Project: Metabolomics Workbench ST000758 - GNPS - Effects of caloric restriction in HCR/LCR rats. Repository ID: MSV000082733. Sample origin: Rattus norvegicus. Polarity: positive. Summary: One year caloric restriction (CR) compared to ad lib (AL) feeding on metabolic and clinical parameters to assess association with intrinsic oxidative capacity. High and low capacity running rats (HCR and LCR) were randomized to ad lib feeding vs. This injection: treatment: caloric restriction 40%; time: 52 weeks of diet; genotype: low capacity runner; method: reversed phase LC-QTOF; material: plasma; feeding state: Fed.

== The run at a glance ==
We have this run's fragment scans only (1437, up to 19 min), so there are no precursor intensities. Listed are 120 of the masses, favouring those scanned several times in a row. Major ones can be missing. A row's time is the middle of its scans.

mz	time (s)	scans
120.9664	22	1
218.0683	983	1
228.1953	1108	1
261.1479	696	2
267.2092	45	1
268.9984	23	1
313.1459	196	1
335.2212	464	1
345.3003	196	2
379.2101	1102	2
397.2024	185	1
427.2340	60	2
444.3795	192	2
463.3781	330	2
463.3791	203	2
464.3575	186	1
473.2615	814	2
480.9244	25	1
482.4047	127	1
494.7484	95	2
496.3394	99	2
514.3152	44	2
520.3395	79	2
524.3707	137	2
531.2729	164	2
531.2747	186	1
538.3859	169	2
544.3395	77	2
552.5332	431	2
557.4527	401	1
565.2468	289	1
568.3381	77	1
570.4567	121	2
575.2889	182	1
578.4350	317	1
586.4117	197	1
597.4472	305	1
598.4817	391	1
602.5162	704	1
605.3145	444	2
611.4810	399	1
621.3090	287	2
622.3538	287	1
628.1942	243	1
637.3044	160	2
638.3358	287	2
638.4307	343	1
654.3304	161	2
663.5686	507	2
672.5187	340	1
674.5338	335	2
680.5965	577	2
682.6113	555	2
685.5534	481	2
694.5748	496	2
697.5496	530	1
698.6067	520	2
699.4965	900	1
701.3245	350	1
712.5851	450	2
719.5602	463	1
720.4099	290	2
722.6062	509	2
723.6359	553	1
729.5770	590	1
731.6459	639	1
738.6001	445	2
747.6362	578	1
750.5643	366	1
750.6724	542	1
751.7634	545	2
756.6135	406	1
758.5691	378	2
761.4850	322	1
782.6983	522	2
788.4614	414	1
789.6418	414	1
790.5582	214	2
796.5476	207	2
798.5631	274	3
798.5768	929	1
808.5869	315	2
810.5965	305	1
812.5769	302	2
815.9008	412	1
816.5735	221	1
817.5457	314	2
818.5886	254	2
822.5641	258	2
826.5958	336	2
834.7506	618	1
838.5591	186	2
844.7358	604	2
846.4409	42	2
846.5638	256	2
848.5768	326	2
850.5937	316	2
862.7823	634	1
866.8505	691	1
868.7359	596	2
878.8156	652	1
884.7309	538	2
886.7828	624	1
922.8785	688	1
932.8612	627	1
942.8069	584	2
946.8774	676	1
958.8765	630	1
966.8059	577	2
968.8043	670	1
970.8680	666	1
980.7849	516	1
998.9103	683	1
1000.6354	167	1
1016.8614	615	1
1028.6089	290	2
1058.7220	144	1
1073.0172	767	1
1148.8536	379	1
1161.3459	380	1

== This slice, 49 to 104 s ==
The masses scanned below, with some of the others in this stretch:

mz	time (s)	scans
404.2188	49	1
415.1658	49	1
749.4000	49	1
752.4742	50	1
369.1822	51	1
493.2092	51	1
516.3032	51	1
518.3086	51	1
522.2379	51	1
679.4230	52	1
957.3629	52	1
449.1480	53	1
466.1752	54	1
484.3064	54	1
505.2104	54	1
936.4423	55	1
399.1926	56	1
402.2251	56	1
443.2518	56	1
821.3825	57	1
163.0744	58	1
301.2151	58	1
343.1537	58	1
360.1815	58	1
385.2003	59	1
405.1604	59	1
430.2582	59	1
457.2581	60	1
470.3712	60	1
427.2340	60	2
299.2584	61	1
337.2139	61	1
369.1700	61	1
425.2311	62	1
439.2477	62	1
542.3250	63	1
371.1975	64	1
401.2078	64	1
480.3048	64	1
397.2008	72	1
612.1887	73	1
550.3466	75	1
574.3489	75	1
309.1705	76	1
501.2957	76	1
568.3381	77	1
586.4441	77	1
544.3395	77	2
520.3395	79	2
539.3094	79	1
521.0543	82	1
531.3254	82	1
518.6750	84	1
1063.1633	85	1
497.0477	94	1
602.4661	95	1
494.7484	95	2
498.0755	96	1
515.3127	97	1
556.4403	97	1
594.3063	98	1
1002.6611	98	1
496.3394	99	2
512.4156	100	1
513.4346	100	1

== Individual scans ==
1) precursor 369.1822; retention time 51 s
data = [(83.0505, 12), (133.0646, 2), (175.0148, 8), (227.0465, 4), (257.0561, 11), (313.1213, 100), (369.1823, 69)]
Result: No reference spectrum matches. Candidate ion formulas, none certain: C24H26NaO2+ 0.08. Losses from the precursor: C4H8 to 313.1213.

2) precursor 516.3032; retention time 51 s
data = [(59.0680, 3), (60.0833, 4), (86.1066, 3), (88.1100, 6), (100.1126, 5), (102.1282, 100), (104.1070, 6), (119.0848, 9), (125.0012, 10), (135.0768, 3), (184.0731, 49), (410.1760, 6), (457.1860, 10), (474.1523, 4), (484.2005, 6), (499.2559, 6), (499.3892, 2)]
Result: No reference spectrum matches. Formula: undetermined. Small ions: 104.1070 C5H14NO+, 102.1282 C6H16N+, 100.1126 C6H14N+.

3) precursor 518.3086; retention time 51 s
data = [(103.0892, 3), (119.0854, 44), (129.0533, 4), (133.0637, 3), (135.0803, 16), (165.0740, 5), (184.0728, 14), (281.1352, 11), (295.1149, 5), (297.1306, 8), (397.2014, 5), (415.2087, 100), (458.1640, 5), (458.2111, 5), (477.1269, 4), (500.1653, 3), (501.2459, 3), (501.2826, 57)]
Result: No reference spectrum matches. Candidate ion formulas, none certain: C27H45NNaO7+ 0.26; C24H44N3O9+ 0.11. Losses from the precursor: NH3 to 501.2826. Small ions: 119.0854 C9H11+.

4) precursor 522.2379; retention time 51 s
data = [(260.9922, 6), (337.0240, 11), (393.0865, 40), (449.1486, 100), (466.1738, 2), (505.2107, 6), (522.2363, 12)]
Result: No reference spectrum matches. Candidate ion formulas, none certain: C23H40NO10S+ 0.08.

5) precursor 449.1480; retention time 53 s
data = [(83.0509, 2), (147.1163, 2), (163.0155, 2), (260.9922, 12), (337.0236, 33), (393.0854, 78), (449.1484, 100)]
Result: Tentative composition C19H31O8P2+. A better scan would help confirm this.
Peaks:
- 260.9922: C5H11O8P2+
- 337.0236: C11H15O8P2+
- 393.0854: C15H23O8P2+ (loss of C4H8)
- 449.1484: precursor
Structure candidates for C19H30O8P2 [M+H]+, most likely first:
- CC(C)(C)c1ccc(OP2(=O)OCC3(COP(=O)(O)OC3)CO2)c(C(C)(C)C)c1 (32%)
- other (68%)

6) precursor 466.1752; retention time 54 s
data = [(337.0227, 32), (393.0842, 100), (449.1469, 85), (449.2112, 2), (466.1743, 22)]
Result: Tentative composition C19H34NO8P2+. This ion alone may not settle the call.
Peaks:
- 337.0227: C11H15O8P2+
- 393.0842: C15H23O8P2+ (loss of C4H11N)
- 449.1469: C19H31O8P2+ (loss of NH3)
- 466.1743: precursor

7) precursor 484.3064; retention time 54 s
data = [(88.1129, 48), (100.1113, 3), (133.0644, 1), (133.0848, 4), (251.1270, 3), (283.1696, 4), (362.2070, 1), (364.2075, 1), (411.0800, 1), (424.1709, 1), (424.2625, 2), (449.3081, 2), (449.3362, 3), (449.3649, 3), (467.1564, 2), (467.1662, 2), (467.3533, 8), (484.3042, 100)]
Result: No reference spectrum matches. Candidate ion formulas, none certain: C29H42NO5+ 0.16. Small ions: 100.1113 C6H14N+, 88.1129 C5H14N+.

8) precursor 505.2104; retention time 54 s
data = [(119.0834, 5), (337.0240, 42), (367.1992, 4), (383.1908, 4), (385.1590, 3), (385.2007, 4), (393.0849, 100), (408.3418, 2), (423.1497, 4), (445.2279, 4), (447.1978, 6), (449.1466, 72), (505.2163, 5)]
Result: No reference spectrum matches. Candidate ion formulas, none certain: C32H29N2O4+ 0.09. Losses from the precursor: C4H8 to 449.1466.

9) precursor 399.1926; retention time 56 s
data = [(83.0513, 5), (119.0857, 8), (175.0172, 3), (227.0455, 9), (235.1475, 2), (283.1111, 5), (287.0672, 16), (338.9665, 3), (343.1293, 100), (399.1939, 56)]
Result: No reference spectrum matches. Candidate ion formulas, none certain: C20H32O6P+ 0.35. Losses from the precursor: C4H8 to 343.1293. Small ions: 119.0857 C9H11+.

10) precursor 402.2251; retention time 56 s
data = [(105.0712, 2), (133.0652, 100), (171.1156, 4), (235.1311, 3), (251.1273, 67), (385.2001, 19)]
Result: Tentative composition C23H32NO5+.
Peaks:
- 133.0652: C9H9O+
- 251.1273: C14H19O4+
- 385.2001: C23H29O5+ (loss of NH3)

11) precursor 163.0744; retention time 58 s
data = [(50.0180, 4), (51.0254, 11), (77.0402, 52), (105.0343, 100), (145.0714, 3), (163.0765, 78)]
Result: Tentative composition C10H11O2+. This spectrum alone may not be enough to confirm it.
Peaks:
- 105.0343: C7H5O+ (loss of C3H6O)
- 163.0765: precursor
Structure candidates for C10H10O2 [M+H]+, most likely first:
- Allyl benzoate, C=CCOC(=O)c1ccccc1 (17%)
- Benzoylacetone, CC(=O)CC(=O)c1ccccc1 (4%)
- other (79%)

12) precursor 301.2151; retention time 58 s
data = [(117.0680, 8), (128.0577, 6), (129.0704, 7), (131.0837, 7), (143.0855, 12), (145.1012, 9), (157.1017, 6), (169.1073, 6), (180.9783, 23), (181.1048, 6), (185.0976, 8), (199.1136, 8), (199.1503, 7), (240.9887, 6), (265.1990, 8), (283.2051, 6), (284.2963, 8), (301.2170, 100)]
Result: Composition C20H29O2+; not identified further.

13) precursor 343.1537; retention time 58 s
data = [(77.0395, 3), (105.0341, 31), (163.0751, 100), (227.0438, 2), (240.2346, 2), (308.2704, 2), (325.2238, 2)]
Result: [M+H]+ of C20H22O5; best candidate, uncertain: Di(propylene glycol) dibenzoate, CC(COCC(C)OC(=O)c1ccccc1)OC(=O)c1ccccc1. Class: Benzene and substituted derivatives.
Peaks:
- 105.0341: C7H5O+
- 163.0751: C10H11O2+
Structure candidates for C20H22O5 [M+H]+, most likely first:
- Di(propylene glycol) dibenzoate, CC(COCC(C)OC(=O)c1ccccc1)OC(=O)c1ccccc1 (68%)
- 2-(2-benzoyloxypropoxy)propyl benzoate, CC(COC(=O)c1ccccc1)OCC(C)OC(=O)c1ccccc1 (9%)
- 3-(3-benzoyloxypropoxy)propyl benzoate, O=C(OCCCOCCCOC(=O)c1ccccc1)c1ccccc1 (8%)
- 2-(1-benzoyloxypropan-2-yloxy)propyl benzoate, CC(COC(=O)c1ccccc1)OC(C)COC(=O)c1ccccc1 (8%)
- other (7%)

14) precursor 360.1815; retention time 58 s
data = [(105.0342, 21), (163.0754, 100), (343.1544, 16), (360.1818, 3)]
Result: Elutes with scan 13, and together they fit one molecule, C20H22O5, as [M+H]+ there and [M+NH4]+ here. Tentatively Di(propylene glycol) dibenzoate, CC(COCC(C)OC(=O)c1ccccc1)OC(=O)c1ccccc1 or a related isomer (C20H22O5, [M+NH4]+).
Peaks:
- 105.0342: C7H5O+
- 163.0754: C10H11O2+
- 343.1544: C20H23O5+ (loss of NH3)
- 360.1818: precursor
Structure candidates for C20H22O5 [M+NH4]+, most likely first:
- Di(propylene glycol) dibenzoate, CC(COCC(C)OC(=O)c1ccccc1)OC(=O)c1ccccc1 (40%)
- 3-(3-benzoyloxypropoxy)propyl benzoate, O=C(OCCCOCCCOC(=O)c1ccccc1)c1ccccc1 (8%)
- 2-(2-benzoyloxypropoxy)propyl benzoate, CC(COC(=O)c1ccccc1)OCC(C)OC(=O)c1ccccc1 (4%)
- 2-(1-benzoyloxypropan-2-yloxy)propyl benzoate, CC(COC(=O)c1ccccc1)OC(C)COC(=O)c1ccccc1 (3%)
- other (45%)

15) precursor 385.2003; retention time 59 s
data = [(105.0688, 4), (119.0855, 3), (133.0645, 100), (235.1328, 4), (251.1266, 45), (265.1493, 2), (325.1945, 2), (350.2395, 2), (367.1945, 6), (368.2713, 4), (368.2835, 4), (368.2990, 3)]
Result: Ion C23H29O5+, likely [M+H]+ of C23H28O5; structure open.
Peaks:
- 133.0645: C9H9O+
- 235.1328: C14H19O3+
- 251.1266: C14H19O4+

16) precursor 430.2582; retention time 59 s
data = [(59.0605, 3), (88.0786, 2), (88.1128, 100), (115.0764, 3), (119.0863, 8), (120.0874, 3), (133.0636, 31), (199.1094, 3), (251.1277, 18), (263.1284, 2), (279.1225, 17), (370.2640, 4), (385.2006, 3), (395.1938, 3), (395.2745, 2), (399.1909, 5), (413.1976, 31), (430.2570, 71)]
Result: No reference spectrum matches. Formula: undetermined. Small ions: 119.0863 C9H11+, 88.1128 C5H14N+.

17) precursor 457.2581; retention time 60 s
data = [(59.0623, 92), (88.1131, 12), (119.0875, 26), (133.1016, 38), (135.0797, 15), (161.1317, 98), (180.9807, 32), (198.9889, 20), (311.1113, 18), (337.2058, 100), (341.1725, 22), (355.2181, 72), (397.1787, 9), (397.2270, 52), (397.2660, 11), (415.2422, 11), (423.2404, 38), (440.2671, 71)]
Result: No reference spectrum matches. Formula: undetermined. Small ions: 133.1016 C10H13+, 88.1131 C5H14N+.

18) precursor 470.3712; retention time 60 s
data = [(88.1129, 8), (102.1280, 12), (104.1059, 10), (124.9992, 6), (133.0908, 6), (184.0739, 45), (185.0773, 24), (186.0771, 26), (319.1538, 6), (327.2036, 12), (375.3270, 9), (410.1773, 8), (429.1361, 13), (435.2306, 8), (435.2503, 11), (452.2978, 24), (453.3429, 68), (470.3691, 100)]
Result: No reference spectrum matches. Candidate ion formulas, none certain: C27H49N3NaO2+ 0.11. Small ions: 104.1059 C5H14NO+, 102.1280 C6H16N+, 88.1129 C5H14N+.

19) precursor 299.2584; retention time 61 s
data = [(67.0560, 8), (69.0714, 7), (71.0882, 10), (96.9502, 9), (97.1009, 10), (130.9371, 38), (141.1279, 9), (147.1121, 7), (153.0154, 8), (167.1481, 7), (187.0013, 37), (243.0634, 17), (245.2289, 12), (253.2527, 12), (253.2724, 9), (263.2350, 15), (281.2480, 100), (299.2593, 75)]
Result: Ion C18H35O3+, likely [M+H]+ of C18H34O3; structure open. A better scan would help confirm this.
Peaks:
- 97.1009: C7H13+
- 141.1279: C9H17O+
- 253.2527: C17H33O+ (loss of CH2O2)
- 263.2350: C18H31O+ (loss of 2 H2O)
- 281.2480: C18H33O2+ (loss of H2O)
- 299.2593: precursor
Structure candidates for C18H34O3 [M+H]+, most likely first:
- 10-Oxooctadecanoic acid, CCCCCCCCC(=O)CCCCCCCCC(=O)O (10%)
- 12-Oxooctadecanoic acid, CCCCCCC(=O)CCCCCCCCCCC(=O)O (6%)
- 4-Oxooctadecanoic acid, CCCCCCCCCCCCCCC(=O)CCC(=O)O (3%)
- other (81%)

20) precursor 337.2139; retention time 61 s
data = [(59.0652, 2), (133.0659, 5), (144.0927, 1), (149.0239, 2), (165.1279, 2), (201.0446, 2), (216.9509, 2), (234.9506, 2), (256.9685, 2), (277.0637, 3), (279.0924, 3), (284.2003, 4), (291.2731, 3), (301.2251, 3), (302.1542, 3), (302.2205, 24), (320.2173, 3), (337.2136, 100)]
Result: Elutes with scan 19, and the two masses fit one molecule, C18H34O3, as [M+H]+ there and [M+K]+ here. The ion is then C18H34KO3+.

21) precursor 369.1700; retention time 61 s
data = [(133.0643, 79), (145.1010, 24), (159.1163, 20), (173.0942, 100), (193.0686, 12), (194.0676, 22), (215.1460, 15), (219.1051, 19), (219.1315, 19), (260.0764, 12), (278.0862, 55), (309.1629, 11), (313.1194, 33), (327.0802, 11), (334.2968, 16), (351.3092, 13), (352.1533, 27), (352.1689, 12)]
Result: Tentative composition C22H25O5+. A better scan would help confirm this.

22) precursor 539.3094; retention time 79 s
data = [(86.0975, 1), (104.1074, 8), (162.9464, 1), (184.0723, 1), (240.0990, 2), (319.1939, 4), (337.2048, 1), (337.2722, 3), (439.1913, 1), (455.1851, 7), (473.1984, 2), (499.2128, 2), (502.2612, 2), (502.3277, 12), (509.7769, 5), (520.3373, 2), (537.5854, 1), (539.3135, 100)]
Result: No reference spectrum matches. Formula: undetermined. Small ions: 104.1074 C5H14NO+, 86.0975 C5H12N+.

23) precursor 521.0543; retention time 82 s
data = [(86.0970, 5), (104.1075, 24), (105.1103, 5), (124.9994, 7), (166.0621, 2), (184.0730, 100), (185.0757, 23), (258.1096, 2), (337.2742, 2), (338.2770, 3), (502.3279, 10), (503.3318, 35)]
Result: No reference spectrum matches. Formula: undetermined. Small ions: 104.1075 C5H14NO+, 86.0970 C5H12N+.

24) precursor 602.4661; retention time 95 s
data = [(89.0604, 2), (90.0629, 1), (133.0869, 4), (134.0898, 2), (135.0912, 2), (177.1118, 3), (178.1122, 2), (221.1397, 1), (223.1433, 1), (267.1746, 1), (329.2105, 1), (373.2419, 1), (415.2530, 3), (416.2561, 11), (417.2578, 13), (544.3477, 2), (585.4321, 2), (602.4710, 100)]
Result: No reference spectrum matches. Formula: undetermined. Small ions: 135.0912 C8H11N2+, 89.0604 C4H9O2+.

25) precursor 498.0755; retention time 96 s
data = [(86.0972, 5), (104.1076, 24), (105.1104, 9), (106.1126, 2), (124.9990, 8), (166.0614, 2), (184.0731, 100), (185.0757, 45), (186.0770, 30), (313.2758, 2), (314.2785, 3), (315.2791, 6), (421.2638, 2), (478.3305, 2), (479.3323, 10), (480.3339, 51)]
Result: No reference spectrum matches. Formula: undetermined. Small ions: 104.1076 C5H14NO+, 86.0972 C5H12N+.

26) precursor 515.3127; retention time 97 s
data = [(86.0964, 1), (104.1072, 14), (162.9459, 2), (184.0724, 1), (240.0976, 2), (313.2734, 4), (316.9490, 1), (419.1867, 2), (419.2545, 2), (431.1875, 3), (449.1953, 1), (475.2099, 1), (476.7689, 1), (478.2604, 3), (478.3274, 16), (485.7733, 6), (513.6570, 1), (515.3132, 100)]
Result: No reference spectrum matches. Formula: undetermined. Small ions: 104.1072 C5H14NO+, 86.0964 C5H12N+.

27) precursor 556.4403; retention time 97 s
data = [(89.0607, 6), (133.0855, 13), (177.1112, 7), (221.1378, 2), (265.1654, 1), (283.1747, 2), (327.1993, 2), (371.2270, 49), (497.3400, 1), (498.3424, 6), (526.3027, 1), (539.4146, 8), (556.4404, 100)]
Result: Likely Octaethylene glycol monododecyl ether, CCCCCCCCCCCCOCCOCCOCCOCCOCCOCCOCCOCCO or a close isomer (C28H58O9, [M+NH4]+). Class: Organooxygen compounds.
Peaks:
- 89.0607: C4H9O2+
- 133.0855: C6H13O3+
- 177.1112: C8H17O4+
- 221.1378: C10H21O5+
- 327.1993: C14H31O8+
- 371.2270: C16H35O9+
- 539.4146: C28H59O9+ (loss of NH3)
- 556.4404: precursor

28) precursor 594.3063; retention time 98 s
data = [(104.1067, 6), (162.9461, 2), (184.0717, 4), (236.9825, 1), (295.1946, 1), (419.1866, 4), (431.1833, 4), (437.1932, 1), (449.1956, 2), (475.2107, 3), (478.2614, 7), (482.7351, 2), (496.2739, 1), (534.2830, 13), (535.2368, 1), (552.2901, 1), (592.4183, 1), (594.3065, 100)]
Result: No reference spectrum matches. Candidate ion formulas, none certain: C29H49NNaO8S+ 0.16. Small ions: 104.1067 C5H14NO+.

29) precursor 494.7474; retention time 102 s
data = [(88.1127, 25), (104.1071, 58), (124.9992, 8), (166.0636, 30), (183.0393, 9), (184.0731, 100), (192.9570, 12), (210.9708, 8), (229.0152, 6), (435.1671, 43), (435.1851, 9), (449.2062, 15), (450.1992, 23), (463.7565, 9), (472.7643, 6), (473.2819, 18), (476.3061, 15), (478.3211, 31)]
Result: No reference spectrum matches. Formula: undetermined. Small ions: 104.1071 C5H14NO+, 88.1127 C5H14N+.

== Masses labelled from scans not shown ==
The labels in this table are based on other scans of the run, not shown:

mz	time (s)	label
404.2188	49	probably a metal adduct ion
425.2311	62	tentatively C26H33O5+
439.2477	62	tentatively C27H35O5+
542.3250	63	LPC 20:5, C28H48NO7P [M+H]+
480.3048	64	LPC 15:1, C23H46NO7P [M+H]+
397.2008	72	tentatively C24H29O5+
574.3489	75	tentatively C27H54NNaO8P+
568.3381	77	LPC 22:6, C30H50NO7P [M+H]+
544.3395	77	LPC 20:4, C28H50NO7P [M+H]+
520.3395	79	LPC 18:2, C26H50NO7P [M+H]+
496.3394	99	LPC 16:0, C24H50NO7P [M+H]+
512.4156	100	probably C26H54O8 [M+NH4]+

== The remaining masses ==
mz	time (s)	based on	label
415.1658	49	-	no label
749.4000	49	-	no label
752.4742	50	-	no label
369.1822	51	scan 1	no label
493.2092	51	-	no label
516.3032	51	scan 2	no label
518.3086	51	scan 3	no label
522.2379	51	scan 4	no label
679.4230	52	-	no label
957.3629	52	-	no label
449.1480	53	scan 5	tentatively C19H31O8P2+
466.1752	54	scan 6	tentatively C19H34NO8P2+
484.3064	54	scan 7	no label
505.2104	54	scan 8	no label
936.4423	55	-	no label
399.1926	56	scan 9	no label
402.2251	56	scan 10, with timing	probably [M+NH4]+ of the molecule that gives 385.2003 (C23H28O5)
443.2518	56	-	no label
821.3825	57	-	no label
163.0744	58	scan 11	tentatively C10H11O2+
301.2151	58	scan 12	probably C20H29O2+
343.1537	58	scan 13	tentatively Di(propylene glycol) dibenzoate, C20H22O5 [M+H]+, usually a lab contaminant
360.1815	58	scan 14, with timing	probably [M+NH4]+ of the molecule that gives 343.1537 (tentatively Di(propylene glycol) dibenzoate), usually a lab contaminant
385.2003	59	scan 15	probably C23H28O5 [M+H]+
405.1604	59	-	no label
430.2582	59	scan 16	no label
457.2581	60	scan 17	no label
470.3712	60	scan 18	no label
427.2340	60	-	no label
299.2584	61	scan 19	probably C18H34O3 [M+H]+
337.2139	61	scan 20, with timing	probably [M+K]+ of the molecule that gives 299.2584 (C18H34O3)
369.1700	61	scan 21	tentatively C22H25O5+
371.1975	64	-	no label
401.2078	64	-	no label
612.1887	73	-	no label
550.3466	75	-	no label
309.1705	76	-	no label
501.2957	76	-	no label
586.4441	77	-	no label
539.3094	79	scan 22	no label
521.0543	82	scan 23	no label
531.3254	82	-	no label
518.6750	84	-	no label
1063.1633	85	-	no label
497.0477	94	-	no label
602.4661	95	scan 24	no label
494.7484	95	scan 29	no label
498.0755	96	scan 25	no label
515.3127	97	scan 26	no label
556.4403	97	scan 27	likely Octaethylene glycol monododecyl ether or an isomer, C28H58O9 [M+NH4]+, usually a lab contaminant
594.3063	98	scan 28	no label
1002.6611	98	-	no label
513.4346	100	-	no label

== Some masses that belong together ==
- At 58 s, 2 masses probably come from one molecule, tentatively Di(propylene glycol) dibenzoate (C20H22O5), usually a lab contaminant: 343.1537 [M+H]+ and 360.1815 [M+NH4]+.
- At 59 s, 2 masses probably come from one molecule, C23H28O5: 385.2003 [M+H]+ and 402.2251 [M+NH4]+.
- At 61 s, 2 masses probably come from one molecule, C18H34O3: 299.2584 [M+H]+ and 337.2139 [M+K]+.